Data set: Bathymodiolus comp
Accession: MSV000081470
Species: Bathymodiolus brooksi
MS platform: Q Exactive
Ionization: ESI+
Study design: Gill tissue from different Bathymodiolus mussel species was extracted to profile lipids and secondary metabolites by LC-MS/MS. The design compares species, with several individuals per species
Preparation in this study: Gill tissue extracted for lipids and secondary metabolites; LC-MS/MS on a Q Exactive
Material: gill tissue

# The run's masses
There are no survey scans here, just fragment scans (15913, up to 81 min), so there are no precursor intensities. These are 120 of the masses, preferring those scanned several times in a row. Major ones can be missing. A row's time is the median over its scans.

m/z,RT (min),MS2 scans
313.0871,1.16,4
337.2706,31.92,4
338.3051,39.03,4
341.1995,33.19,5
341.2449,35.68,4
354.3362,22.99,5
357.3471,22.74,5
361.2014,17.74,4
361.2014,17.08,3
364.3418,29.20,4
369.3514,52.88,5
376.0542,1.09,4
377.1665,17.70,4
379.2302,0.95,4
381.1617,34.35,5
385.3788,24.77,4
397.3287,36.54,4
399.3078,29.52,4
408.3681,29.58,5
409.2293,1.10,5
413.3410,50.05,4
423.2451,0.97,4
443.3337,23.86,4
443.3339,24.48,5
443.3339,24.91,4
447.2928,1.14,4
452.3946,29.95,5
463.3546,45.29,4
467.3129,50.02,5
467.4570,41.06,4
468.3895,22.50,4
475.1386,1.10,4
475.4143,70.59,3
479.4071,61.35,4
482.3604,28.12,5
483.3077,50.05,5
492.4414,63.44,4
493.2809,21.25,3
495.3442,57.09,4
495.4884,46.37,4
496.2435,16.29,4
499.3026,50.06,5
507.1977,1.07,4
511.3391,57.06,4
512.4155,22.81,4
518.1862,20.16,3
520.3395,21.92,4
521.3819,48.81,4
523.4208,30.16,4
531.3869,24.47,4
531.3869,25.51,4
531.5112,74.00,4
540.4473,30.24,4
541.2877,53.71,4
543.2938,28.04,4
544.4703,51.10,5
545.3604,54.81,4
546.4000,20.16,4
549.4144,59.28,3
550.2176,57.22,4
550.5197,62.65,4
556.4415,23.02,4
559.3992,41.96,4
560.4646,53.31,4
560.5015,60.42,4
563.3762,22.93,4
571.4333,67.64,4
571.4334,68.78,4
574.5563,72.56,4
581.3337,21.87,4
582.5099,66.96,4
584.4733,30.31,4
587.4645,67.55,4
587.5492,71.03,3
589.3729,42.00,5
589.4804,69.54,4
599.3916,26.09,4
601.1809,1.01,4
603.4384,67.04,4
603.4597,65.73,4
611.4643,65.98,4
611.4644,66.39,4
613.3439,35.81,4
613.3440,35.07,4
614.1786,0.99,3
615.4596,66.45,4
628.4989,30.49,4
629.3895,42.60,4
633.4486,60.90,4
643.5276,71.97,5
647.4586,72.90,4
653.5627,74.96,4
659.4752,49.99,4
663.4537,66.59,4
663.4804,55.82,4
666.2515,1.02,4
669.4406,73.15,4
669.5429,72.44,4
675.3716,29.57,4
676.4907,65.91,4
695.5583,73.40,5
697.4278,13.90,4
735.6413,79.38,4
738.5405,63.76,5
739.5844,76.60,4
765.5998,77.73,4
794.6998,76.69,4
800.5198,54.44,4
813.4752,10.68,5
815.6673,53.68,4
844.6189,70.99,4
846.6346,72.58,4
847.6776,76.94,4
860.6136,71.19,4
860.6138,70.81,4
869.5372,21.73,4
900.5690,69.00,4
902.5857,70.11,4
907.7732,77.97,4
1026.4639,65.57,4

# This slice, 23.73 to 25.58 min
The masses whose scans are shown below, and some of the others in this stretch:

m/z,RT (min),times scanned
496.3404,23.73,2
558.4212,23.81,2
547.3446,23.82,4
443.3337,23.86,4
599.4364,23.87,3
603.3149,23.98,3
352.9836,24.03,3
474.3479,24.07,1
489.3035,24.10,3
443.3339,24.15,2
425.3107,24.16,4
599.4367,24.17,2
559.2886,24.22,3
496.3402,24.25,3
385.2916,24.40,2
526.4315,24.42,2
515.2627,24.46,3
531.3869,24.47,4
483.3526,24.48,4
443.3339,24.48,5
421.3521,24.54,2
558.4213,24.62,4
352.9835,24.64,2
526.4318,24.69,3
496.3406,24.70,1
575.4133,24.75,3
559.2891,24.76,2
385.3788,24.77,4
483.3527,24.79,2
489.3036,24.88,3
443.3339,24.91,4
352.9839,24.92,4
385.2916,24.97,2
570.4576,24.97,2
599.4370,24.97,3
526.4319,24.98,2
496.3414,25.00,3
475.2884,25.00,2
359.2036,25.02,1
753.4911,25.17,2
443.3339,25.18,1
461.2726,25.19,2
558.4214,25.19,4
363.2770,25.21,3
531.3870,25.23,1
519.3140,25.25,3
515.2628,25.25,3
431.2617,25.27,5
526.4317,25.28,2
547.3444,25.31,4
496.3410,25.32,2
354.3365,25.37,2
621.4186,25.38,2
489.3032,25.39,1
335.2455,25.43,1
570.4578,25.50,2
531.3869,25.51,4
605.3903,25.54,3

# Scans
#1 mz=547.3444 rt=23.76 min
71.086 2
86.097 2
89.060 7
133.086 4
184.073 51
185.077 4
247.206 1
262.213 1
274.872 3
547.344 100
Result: Small ions: 133.086 C6H13O3+, 89.060 C4H9O2+.

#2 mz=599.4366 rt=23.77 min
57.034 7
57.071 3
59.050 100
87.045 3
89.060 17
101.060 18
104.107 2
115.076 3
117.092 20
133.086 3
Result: [M+H]+ of C30H62O11; a weak lead is CC(O)COC(C)COC(C)COC(C)COC(C)COCC(C)OCC(C)OCC(C)OCC(C)OCC(C)O or something close to it. Likely class: Organooxygen compounds.
Assigned peaks: 57.034 C3H5O+ | 59.050 C3H7O+ | 89.060 C4H9O2+ | 101.060 C5H9O2+ | 117.092 C6H13O2+

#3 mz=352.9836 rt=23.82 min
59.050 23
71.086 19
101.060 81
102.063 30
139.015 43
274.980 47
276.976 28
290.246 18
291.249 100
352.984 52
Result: Small ions: 101.060 C5H9O2+, 71.086 C5H11+, 59.050 C3H7O+.

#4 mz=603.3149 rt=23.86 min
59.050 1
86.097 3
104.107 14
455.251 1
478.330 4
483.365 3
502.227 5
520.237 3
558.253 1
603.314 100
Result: Small ions: 104.107 C5H14NO+, 86.097 C5H12N+. Often a marker: 104.107 (choline), 86.097 (leucine or isoleucine immonium); isomers are possible.

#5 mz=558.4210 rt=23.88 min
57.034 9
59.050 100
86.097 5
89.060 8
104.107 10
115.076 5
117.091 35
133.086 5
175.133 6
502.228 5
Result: [M+NH4]+ of C27H56O10; best candidate, uncertain: PPG (9), CC(O)COC(C)COC(C)COC(C)COC(C)COC(C)COC(C)COC(C)COC(C)CO. Likely class: Organooxygen compounds.
Candidates for C27H56O10 [M+NH4]+, with the chance of each: PPG (9), CC(O)COC(C)COC(C)COC(C)COC(C)COC(C)COC(C)COC(C)COC(C)CO 57% | not listed 43%
Assigned peaks: 57.034 C3H5O+ | 59.050 C3H7O+ | 89.060 C4H9O2+ | 115.076 C6H11O2+ | 117.091 C6H13O2+ | 133.086 C6H13O3+ | 175.133 C9H19O3+

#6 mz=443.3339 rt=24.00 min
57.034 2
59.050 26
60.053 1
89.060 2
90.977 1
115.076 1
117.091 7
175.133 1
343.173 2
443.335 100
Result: Ion formula probably C23H48NaO6+.
Candidates for C23H48O6 [M+Na]+, with the chance of each: CCCCCCCCOC(C)COC(C)COC(C)COC(C)COC(C)CO 9% | CCCCCCCCOCC(C)OCC(C)OCC(C)OCC(C)OCC(C)O (in silico) 7% | CCCCOCC(C)OCC(C)OCC(C)OCC(C)OCC(C)OCCCC 4% | not listed 80%
Assigned peaks: 57.034 C3H5O+ | 59.050 C3H7O+ | 115.076 C6H11O2+ | 117.091 C6H13O2+ | 175.133 C9H19O3+ | 443.335 C23H48NaO6+ (precursor)

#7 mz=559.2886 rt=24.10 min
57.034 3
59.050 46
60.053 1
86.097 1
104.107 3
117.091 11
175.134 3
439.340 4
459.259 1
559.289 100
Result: Small ions: 117.091 C6H13O2+, 104.107 C5H14NO+.

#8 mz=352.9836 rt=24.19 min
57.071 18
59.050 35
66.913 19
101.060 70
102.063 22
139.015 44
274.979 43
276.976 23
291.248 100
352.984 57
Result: Small ions: 101.060 C5H9O2+.

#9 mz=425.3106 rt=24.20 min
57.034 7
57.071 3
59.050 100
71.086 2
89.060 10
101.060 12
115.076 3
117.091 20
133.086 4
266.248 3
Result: [M+H]+ of C21H44O8, probably PPG (7), CC(O)COC(C)COC(C)COC(C)COC(C)COC(C)COC(C)CO. Likely class: Organooxygen compounds.
Candidates for C21H44O8 [M+H]+, with the chance of each: PPG (7), CC(O)COC(C)COC(C)COC(C)COC(C)COC(C)COC(C)CO 71% | not listed 29%
Assigned peaks: 57.034 C3H5O+ | 59.050 C3H7O+ | 89.060 C4H9O2+ (piece *COC(C)CO) | 101.060 C5H9O2+ | 117.091 C6H13O2+ | 133.086 C6H13O3+

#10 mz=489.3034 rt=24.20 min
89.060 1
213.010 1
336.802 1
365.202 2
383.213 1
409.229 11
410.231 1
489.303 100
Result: Composition C23H46NaO9+; not identified further. Another ion of the same compound would help confirm this.

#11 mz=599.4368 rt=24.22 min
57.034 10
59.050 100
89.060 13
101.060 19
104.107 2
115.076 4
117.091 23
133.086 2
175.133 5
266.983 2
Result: [M+H]+ of C30H62O11; a weak lead is CC(O)COC(C)COC(C)COC(C)COC(C)COCC(C)OCC(C)OCC(C)OCC(C)OCC(C)O or something close to it. Likely class: Organooxygen compounds.
Assigned peaks: 57.034 C3H5O+ | 59.050 C3H7O+ | 89.060 C4H9O2+ | 101.060 C5H9O2+ | 115.076 C6H11O2+ | 117.091 C6H13O2+ | 175.133 C9H19O3+

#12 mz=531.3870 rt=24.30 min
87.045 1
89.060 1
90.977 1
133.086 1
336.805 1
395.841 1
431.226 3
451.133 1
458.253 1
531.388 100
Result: Composition C27H56NaO8+; not identified further. Another ion of the same compound would help confirm this.

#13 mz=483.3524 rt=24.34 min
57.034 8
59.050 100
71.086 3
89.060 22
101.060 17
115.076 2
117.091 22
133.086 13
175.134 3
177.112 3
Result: [M+H]+ of C24H50O9; probably PPG (8), CC(O)COC(C)COC(C)COC(C)COC(C)COC(C)COC(C)COC(C)CO or a near isomer. Likely class: Organooxygen compounds.
Candidates for C24H50O9 [M+H]+, with the chance of each: PPG (8), CC(O)COC(C)COC(C)COC(C)COC(C)COC(C)COC(C)COC(C)CO 25% | CC(O)COC(C)COC(C)COC(C)COCC(C)OCC(C)OCC(C)OCC(C)O 12% | not listed 63%
Assigned peaks: 57.034 C3H5O+ | 59.050 C3H7O+ | 89.060 C4H9O2+ | 101.060 C5H9O2+ | 117.091 C6H13O2+ | 133.086 C6H13O3+

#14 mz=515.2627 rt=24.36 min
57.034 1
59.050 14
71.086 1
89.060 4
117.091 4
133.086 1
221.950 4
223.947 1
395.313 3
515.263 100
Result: Small ions: 133.086 C6H13O3+, 117.091 C6H13O2+, 89.060 C4H9O2+, 71.086 C5H11+. Often a marker: 89.060 (polyethylene glycol unit); isomers are possible.

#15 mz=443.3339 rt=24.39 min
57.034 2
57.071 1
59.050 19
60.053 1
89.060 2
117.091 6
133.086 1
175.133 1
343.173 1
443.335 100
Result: Ion formula probably C23H48NaO6+.
Candidates for C23H48O6 [M+Na]+, with the chance of each: CCCCCCCCOC(C)COC(C)COC(C)COC(C)COC(C)CO 9% | CCCCCCCCOCC(C)OCC(C)OCC(C)OCC(C)OCC(C)O (in silico) 7% | CCCCOCC(C)OCC(C)OCC(C)OCC(C)OCC(C)OCCCC 4% | not listed 80%
Assigned peaks: 57.034 C3H5O+ | 57.071 C4H9+ | 59.050 C3H7O+ | 117.091 C6H13O2+ | 175.133 C9H19O3+ | 443.335 C23H48NaO6+ (precursor)

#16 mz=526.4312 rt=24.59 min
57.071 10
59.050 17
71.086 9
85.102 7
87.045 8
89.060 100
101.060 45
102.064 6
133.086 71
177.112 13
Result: [M+NH4]+ of C27H56O8; a weak lead is CCCCCCCCCCCCCOCCOCCOCCOCCOCCOCCOCCO or something close to it. Likely class: Organooxygen compounds.
Assigned peaks: 57.071 C4H9+ | 59.050 C3H7O+ | 71.086 C5H11+ | 85.102 C6H13+ | 87.045 C4H7O2+ | 101.060 C5H9O2+

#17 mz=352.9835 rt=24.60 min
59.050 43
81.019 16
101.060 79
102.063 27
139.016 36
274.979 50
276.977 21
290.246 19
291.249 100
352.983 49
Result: Small ions: 101.060 C5H9O2+.

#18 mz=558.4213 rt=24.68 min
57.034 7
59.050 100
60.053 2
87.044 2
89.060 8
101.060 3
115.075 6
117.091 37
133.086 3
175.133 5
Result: [M+NH4]+ of C27H56O10; best candidate, uncertain: PPG (9), CC(O)COC(C)COC(C)COC(C)COC(C)COC(C)COC(C)COC(C)COC(C)CO. Likely class: Organooxygen compounds.
Candidates for C27H56O10 [M+NH4]+, with the chance of each: PPG (9), CC(O)COC(C)COC(C)COC(C)COC(C)COC(C)COC(C)COC(C)COC(C)CO 58% | not listed 42%
Assigned peaks: 57.034 C3H5O+ | 59.050 C3H7O+ | 89.060 C4H9O2+ | 115.075 C6H11O2+ | 117.091 C6H13O2+ | 175.133 C9H19O3+

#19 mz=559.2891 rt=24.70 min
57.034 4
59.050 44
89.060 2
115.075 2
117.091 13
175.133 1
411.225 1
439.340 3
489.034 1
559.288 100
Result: Small ions: 117.091 C6H13O2+, 57.034 C3H5O+.

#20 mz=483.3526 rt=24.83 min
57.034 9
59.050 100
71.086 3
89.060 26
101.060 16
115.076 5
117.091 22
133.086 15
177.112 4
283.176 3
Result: [M+H]+ of C24H50O9; probably PPG (8), CC(O)COC(C)COC(C)COC(C)COC(C)COC(C)COC(C)COC(C)CO or a near isomer. Likely class: Organooxygen compounds.
Candidates for C24H50O9 [M+H]+, with the chance of each: PPG (8), CC(O)COC(C)COC(C)COC(C)COC(C)COC(C)COC(C)COC(C)CO 25% | CC(O)COC(C)COC(C)COC(C)COCC(C)OCC(C)OCC(C)OCC(C)O 12% | not listed 63%
Assigned peaks: 57.034 C3H5O+ | 59.050 C3H7O+ | 89.060 C4H9O2+ | 101.060 C5H9O2+ | 115.076 C6H11O2+ | 117.091 C6H13O2+ | 133.086 C6H13O3+

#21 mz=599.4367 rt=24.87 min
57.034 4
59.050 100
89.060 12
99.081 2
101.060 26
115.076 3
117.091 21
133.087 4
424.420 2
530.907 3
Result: [M+H]+ of C30H62O11; a weak lead is CC(O)COC(C)COC(C)COC(C)COC(C)COCC(C)OCC(C)OCC(C)OCC(C)OCC(C)O or something close to it. Likely class: Organooxygen compounds.
Assigned peaks: 57.034 C3H5O+ | 59.050 C3H7O+ | 89.060 C4H9O2+ | 101.060 C5H9O2+ | 117.091 C6H13O2+

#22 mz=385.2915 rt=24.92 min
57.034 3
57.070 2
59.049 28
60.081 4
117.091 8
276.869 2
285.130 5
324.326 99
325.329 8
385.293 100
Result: Small ions: 117.091 C6H13O2+, 59.049 C3H7O+.

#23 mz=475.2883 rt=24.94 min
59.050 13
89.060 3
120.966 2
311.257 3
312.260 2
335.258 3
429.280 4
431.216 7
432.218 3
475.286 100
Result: Small ions: 89.060 C4H9O2+. Often a marker: 89.060 (polyethylene glycol unit); isomers are possible.

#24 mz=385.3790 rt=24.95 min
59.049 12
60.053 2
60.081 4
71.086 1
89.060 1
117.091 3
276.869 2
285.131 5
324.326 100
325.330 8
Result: Ion formula probably C23H49N2O2+.

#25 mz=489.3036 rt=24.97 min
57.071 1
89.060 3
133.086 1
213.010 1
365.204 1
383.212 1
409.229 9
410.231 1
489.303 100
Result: Composition C23H46NaO9+; not identified further. Another ion of the same compound would help confirm this.

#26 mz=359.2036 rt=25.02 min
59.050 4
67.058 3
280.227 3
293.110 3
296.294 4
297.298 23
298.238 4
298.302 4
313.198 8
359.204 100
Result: Ion formula probably C16H32NaO7+. This spectrum alone may not be enough to confirm it.

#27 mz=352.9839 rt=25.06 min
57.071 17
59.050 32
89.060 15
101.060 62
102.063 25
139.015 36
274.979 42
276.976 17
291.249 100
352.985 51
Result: Small ions: 101.060 C5H9O2+, 89.060 C4H9O2+. Often a marker: 89.060 (polyethylene glycol unit); isomers are possible.

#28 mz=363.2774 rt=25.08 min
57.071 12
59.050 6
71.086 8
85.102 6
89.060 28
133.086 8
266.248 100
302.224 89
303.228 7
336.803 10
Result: Small ions: 133.086 C6H13O3+, 89.060 C4H9O2+, 85.102 C6H13+, 71.086 C5H11+. Often a marker: 89.060 (polyethylene glycol unit); isomers are possible.

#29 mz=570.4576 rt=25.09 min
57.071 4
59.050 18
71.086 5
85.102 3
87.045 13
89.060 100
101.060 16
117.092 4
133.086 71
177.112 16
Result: Ion formula probably C29H64NO9+.
Candidates for C29H60O9 [M+NH4]+, with the chance of each: CCCCCCCCCCCCCOCCOCCOCCOCCOCCOCCOCCOCCO 13% | CCCCCCCCCCCCOCC(C)OCCOCCOCCOCCOCCOCCOCCO 4% | not listed 83%
Assigned peaks: 57.071 C4H9+ | 59.050 C3H7O+ | 71.086 C5H11+ | 87.045 C4H7O2+ | 89.060 C4H9O2+ | 101.060 C5H9O2+ | 117.092 C6H13O2+ | 133.086 C6H13O3+

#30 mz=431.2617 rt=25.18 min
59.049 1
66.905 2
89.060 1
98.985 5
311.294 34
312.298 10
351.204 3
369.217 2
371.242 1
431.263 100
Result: Composition C20H40NaO8+; not identified further. Another ion of the same compound would help confirm this.

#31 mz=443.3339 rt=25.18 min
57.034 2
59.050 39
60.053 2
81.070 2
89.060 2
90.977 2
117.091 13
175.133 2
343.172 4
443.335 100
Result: Ion formula probably C23H48NaO6+.
Candidates for C23H48O6 [M+Na]+, with the chance of each: CCCCCCCCOC(C)COC(C)COC(C)COC(C)COC(C)CO 9% | CCCCCCCCOCC(C)OCC(C)OCC(C)OCC(C)OCC(C)O (in silico) 7% | CCCCOCC(C)OCC(C)OCC(C)OCC(C)OCC(C)OCCCC 4% | not listed 80%
Assigned peaks: 57.034 C3H5O+ | 59.050 C3H7O+ | 81.070 C6H9+ | 117.091 C6H13O2+ | 175.133 C9H19O3+ | 443.335 C23H48NaO6+ (precursor)

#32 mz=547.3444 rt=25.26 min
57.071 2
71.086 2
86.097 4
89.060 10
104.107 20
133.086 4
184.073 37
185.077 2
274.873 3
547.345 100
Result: Small ions: 133.086 C6H13O3+, 104.107 C5H14NO+, 89.060 C4H9O2+, 86.097 C5H12N+, 71.086 C5H11+, 57.071 C4H9+. Often a marker: 104.107 (choline), 89.060 (polyethylene glycol unit); isomers are possible.

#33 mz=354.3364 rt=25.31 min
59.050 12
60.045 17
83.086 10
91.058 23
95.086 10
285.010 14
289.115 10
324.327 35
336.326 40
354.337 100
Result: A weak lead: SPB 22:2;O2, C22H43NO2, [M+H]+.
Assigned peaks: 59.050 C3H7O+ | 60.045 C2H6NO+ | 83.086 C6H11+ | 95.086 C7H11+ | 324.327 C21H42NO+ (CH2O lost) | 336.326 C22H42NO+ (H2O lost) | 354.337 C22H44NO2+ (precursor)

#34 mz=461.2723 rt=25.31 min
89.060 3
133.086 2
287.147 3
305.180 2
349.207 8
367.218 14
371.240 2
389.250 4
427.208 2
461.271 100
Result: Small ions: 89.060 C4H9O2+. Often a marker: 89.060 (polyethylene glycol unit); isomers are possible.

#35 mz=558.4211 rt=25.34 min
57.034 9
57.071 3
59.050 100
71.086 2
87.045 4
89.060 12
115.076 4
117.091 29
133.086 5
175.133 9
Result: [M+NH4]+ of C27H56O10; best candidate, uncertain: PPG (9), CC(O)COC(C)COC(C)COC(C)COC(C)COC(C)COC(C)COC(C)COC(C)CO. Likely class: Organooxygen compounds.
Candidates for C27H56O10 [M+NH4]+, with the chance of each: PPG (9), CC(O)COC(C)COC(C)COC(C)COC(C)COC(C)COC(C)COC(C)COC(C)CO 57% | not listed 43%
Assigned peaks: 57.034 C3H5O+ | 59.050 C3H7O+ | 89.060 C4H9O2+ | 115.076 C6H11O2+ | 117.091 C6H13O2+ | 133.086 C6H13O3+ | 175.133 C9H19O3+

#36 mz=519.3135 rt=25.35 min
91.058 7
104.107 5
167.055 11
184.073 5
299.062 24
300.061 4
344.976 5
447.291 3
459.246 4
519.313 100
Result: Reads as siloxane background ion.

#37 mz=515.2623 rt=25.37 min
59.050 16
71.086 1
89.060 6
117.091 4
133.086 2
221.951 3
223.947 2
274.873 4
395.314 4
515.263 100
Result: Small ions: 133.086 C6H13O3+, 117.091 C6H13O2+, 89.060 C4H9O2+. Often a marker: 89.060 (polyethylene glycol unit); isomers are possible.

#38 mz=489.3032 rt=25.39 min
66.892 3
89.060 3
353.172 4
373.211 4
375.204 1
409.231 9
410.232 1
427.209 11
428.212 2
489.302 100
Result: Composition C23H46NaO9+; not identified further. Another ion of the same compound would help confirm this.

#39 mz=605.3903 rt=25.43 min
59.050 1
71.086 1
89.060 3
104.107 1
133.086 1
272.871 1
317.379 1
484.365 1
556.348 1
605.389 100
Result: Small ions: 104.107 C5H14NO+, 89.060 C4H9O2+, 71.086 C5H11+, 59.050 C3H7O+. Often a marker: 104.107 (choline), 89.060 (polyethylene glycol unit); isomers are possible.

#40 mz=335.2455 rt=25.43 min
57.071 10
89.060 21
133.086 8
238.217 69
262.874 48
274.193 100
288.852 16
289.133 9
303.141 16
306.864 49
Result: Small ions: 133.086 C6H13O3+, 89.060 C4H9O2+. Often a marker: 89.060 (polyethylene glycol unit); isomers are possible.

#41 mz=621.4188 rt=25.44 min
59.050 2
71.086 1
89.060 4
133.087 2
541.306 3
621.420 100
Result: [M+Na]+ of C30H62O11; a weak lead is CC(O)COC(C)COC(C)COC(C)COC(C)COCC(C)OCC(C)OCC(C)OCC(C)OCC(C)O or something close to it. Likely class: Organooxygen compounds. Another ion of the same compound would help confirm this.
Assigned peaks: 59.050 C3H7O+ | 71.086 C5H11+ | 89.060 C4H9O2+ | 133.087 C6H13O3+ | 621.420 C30H62NaO11+ (precursor)

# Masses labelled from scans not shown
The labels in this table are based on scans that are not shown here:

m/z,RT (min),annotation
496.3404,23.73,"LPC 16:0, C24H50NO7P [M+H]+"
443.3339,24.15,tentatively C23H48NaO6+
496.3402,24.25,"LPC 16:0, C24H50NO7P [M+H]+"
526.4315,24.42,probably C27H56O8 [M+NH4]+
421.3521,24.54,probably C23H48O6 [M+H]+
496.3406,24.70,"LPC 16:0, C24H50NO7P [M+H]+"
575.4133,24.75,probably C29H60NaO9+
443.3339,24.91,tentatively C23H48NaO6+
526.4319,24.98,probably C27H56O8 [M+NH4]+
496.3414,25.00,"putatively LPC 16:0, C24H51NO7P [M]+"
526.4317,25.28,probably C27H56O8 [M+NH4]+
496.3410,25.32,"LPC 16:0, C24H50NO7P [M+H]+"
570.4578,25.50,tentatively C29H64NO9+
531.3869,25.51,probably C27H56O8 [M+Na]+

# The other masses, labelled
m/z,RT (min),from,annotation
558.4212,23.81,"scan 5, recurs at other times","tentatively PPG (9), C27H56O10 [M+NH4]+, usually a lab contaminant (perhaps background, or a peak's tail)"
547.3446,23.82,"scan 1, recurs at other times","unlabelled (perhaps background, or a peak's tail)"
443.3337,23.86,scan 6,tentatively C23H48NaO6+
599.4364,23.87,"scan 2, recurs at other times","tentatively CC(O)COC(C)COC(C)COC(C)COC(C)COCC(C)OCC(C)OCC(C)OCC(C)OCC(C)O or an isomer, C30H62O11 [M+H]+, usually a lab contaminant (perhaps background, or a peak's tail)"
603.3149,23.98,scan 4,unlabelled
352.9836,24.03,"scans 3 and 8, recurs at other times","unlabelled (perhaps background, or a peak's tail)"
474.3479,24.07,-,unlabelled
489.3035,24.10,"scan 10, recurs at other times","probably C23H46NaO9+ (perhaps background, or a peak's tail)"
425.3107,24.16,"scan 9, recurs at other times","likely PPG (7), C21H44O8 [M+H]+, usually a lab contaminant (perhaps background, or a peak's tail)"
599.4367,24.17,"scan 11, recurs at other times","tentatively CC(O)COC(C)COC(C)COC(C)COC(C)COCC(C)OCC(C)OCC(C)OCC(C)OCC(C)O or an isomer, C30H62O11 [M+H]+, usually a lab contaminant (perhaps background, or a peak's tail)"
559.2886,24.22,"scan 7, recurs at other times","unlabelled (perhaps background, or a peak's tail)"
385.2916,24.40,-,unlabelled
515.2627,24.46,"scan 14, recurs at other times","unlabelled (perhaps background, or a peak's tail)"
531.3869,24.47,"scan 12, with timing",probably [M+Na]+ of the molecule that gives 526.4315 (C27H56O8)
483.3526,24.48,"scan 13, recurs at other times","likely PPG (8) or an isomer, C24H50O9 [M+H]+, usually a lab contaminant (perhaps background, or a peak's tail)"
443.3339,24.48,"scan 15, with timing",probably [M+Na]+ of the molecule that gives 421.3521 (C23H48O6)
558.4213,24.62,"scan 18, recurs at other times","tentatively PPG (9), C27H56O10 [M+NH4]+, usually a lab contaminant (perhaps background, or a peak's tail)"
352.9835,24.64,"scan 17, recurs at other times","unlabelled (perhaps background, or a peak's tail)"
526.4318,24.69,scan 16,"tentatively CCCCCCCCCCCCCOCCOCCOCCOCCOCCOCCOCCO or an isomer, C27H56O8 [M+NH4]+, usually a lab contaminant"
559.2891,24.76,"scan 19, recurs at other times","unlabelled (perhaps background, or a peak's tail)"
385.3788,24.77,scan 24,tentatively C23H49N2O2+
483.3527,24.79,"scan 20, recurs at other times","likely PPG (8) or an isomer, C24H50O9 [M+H]+, usually a lab contaminant (perhaps background, or a peak's tail)"
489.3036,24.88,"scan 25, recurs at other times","probably C23H46NaO9+ (perhaps background, or a peak's tail)"
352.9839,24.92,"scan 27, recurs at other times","unlabelled (perhaps background, or a peak's tail)"
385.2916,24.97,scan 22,unlabelled
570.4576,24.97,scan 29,tentatively C29H64NO9+
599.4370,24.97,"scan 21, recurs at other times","tentatively CC(O)COC(C)COC(C)COC(C)COC(C)COCC(C)OCC(C)OCC(C)OCC(C)OCC(C)O or an isomer, C30H62O11 [M+H]+, usually a lab contaminant (perhaps background, or a peak's tail)"
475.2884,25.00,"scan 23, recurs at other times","unlabelled (perhaps background, or a peak's tail)"
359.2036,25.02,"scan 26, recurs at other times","tentatively C16H32NaO7+ (perhaps background, or a peak's tail)"
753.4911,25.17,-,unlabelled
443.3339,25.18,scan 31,tentatively C23H48NaO6+
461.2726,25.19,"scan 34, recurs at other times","unlabelled (perhaps background, or a peak's tail)"
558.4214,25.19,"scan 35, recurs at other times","tentatively PPG (9), C27H56O10 [M+NH4]+, usually a lab contaminant (perhaps background, or a peak's tail)"
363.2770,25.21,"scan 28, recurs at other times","unlabelled (perhaps background, or a peak's tail)"
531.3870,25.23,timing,probably [M+Na]+ of the molecule that gives 526.4317 (C27H56O8)
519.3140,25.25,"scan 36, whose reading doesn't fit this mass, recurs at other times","unlabelled (perhaps background, or a peak's tail)"
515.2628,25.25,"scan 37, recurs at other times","unlabelled (perhaps background, or a peak's tail)"
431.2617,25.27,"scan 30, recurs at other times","probably C20H40NaO8+ (perhaps background, or a peak's tail)"
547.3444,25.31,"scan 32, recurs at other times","unlabelled (perhaps background, or a peak's tail)"
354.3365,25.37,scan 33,"tentatively SPB 22:2;O2, C22H43NO2 [M+H]+"
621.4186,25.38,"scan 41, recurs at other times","tentatively CC(O)COC(C)COC(C)COC(C)COC(C)COCC(C)OCC(C)OCC(C)OCC(C)OCC(C)O or an isomer, C30H62O11 [M+Na]+, usually a lab contaminant (perhaps background, or a peak's tail)"
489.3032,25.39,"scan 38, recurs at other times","probably C23H46NaO9+ (perhaps background, or a peak's tail)"
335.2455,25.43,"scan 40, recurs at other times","unlabelled (perhaps background, or a peak's tail)"
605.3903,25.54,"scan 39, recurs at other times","unlabelled (perhaps background, or a peak's tail)"

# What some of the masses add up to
- At 24.42 min, 2 masses probably come from one molecule, C27H56O8: 526.4315 [M+NH4]+ and 531.3869 [M+Na]+.
- At 24.54 min, 2 masses probably come from one molecule, C23H48O6: 421.3521 [M+H]+ and 443.3339 [M+Na]+.
- At 25.28 min, 2 masses probably come from one molecule, C27H56O8: 526.4317 [M+NH4]+ and 531.3870 [M+Na]+.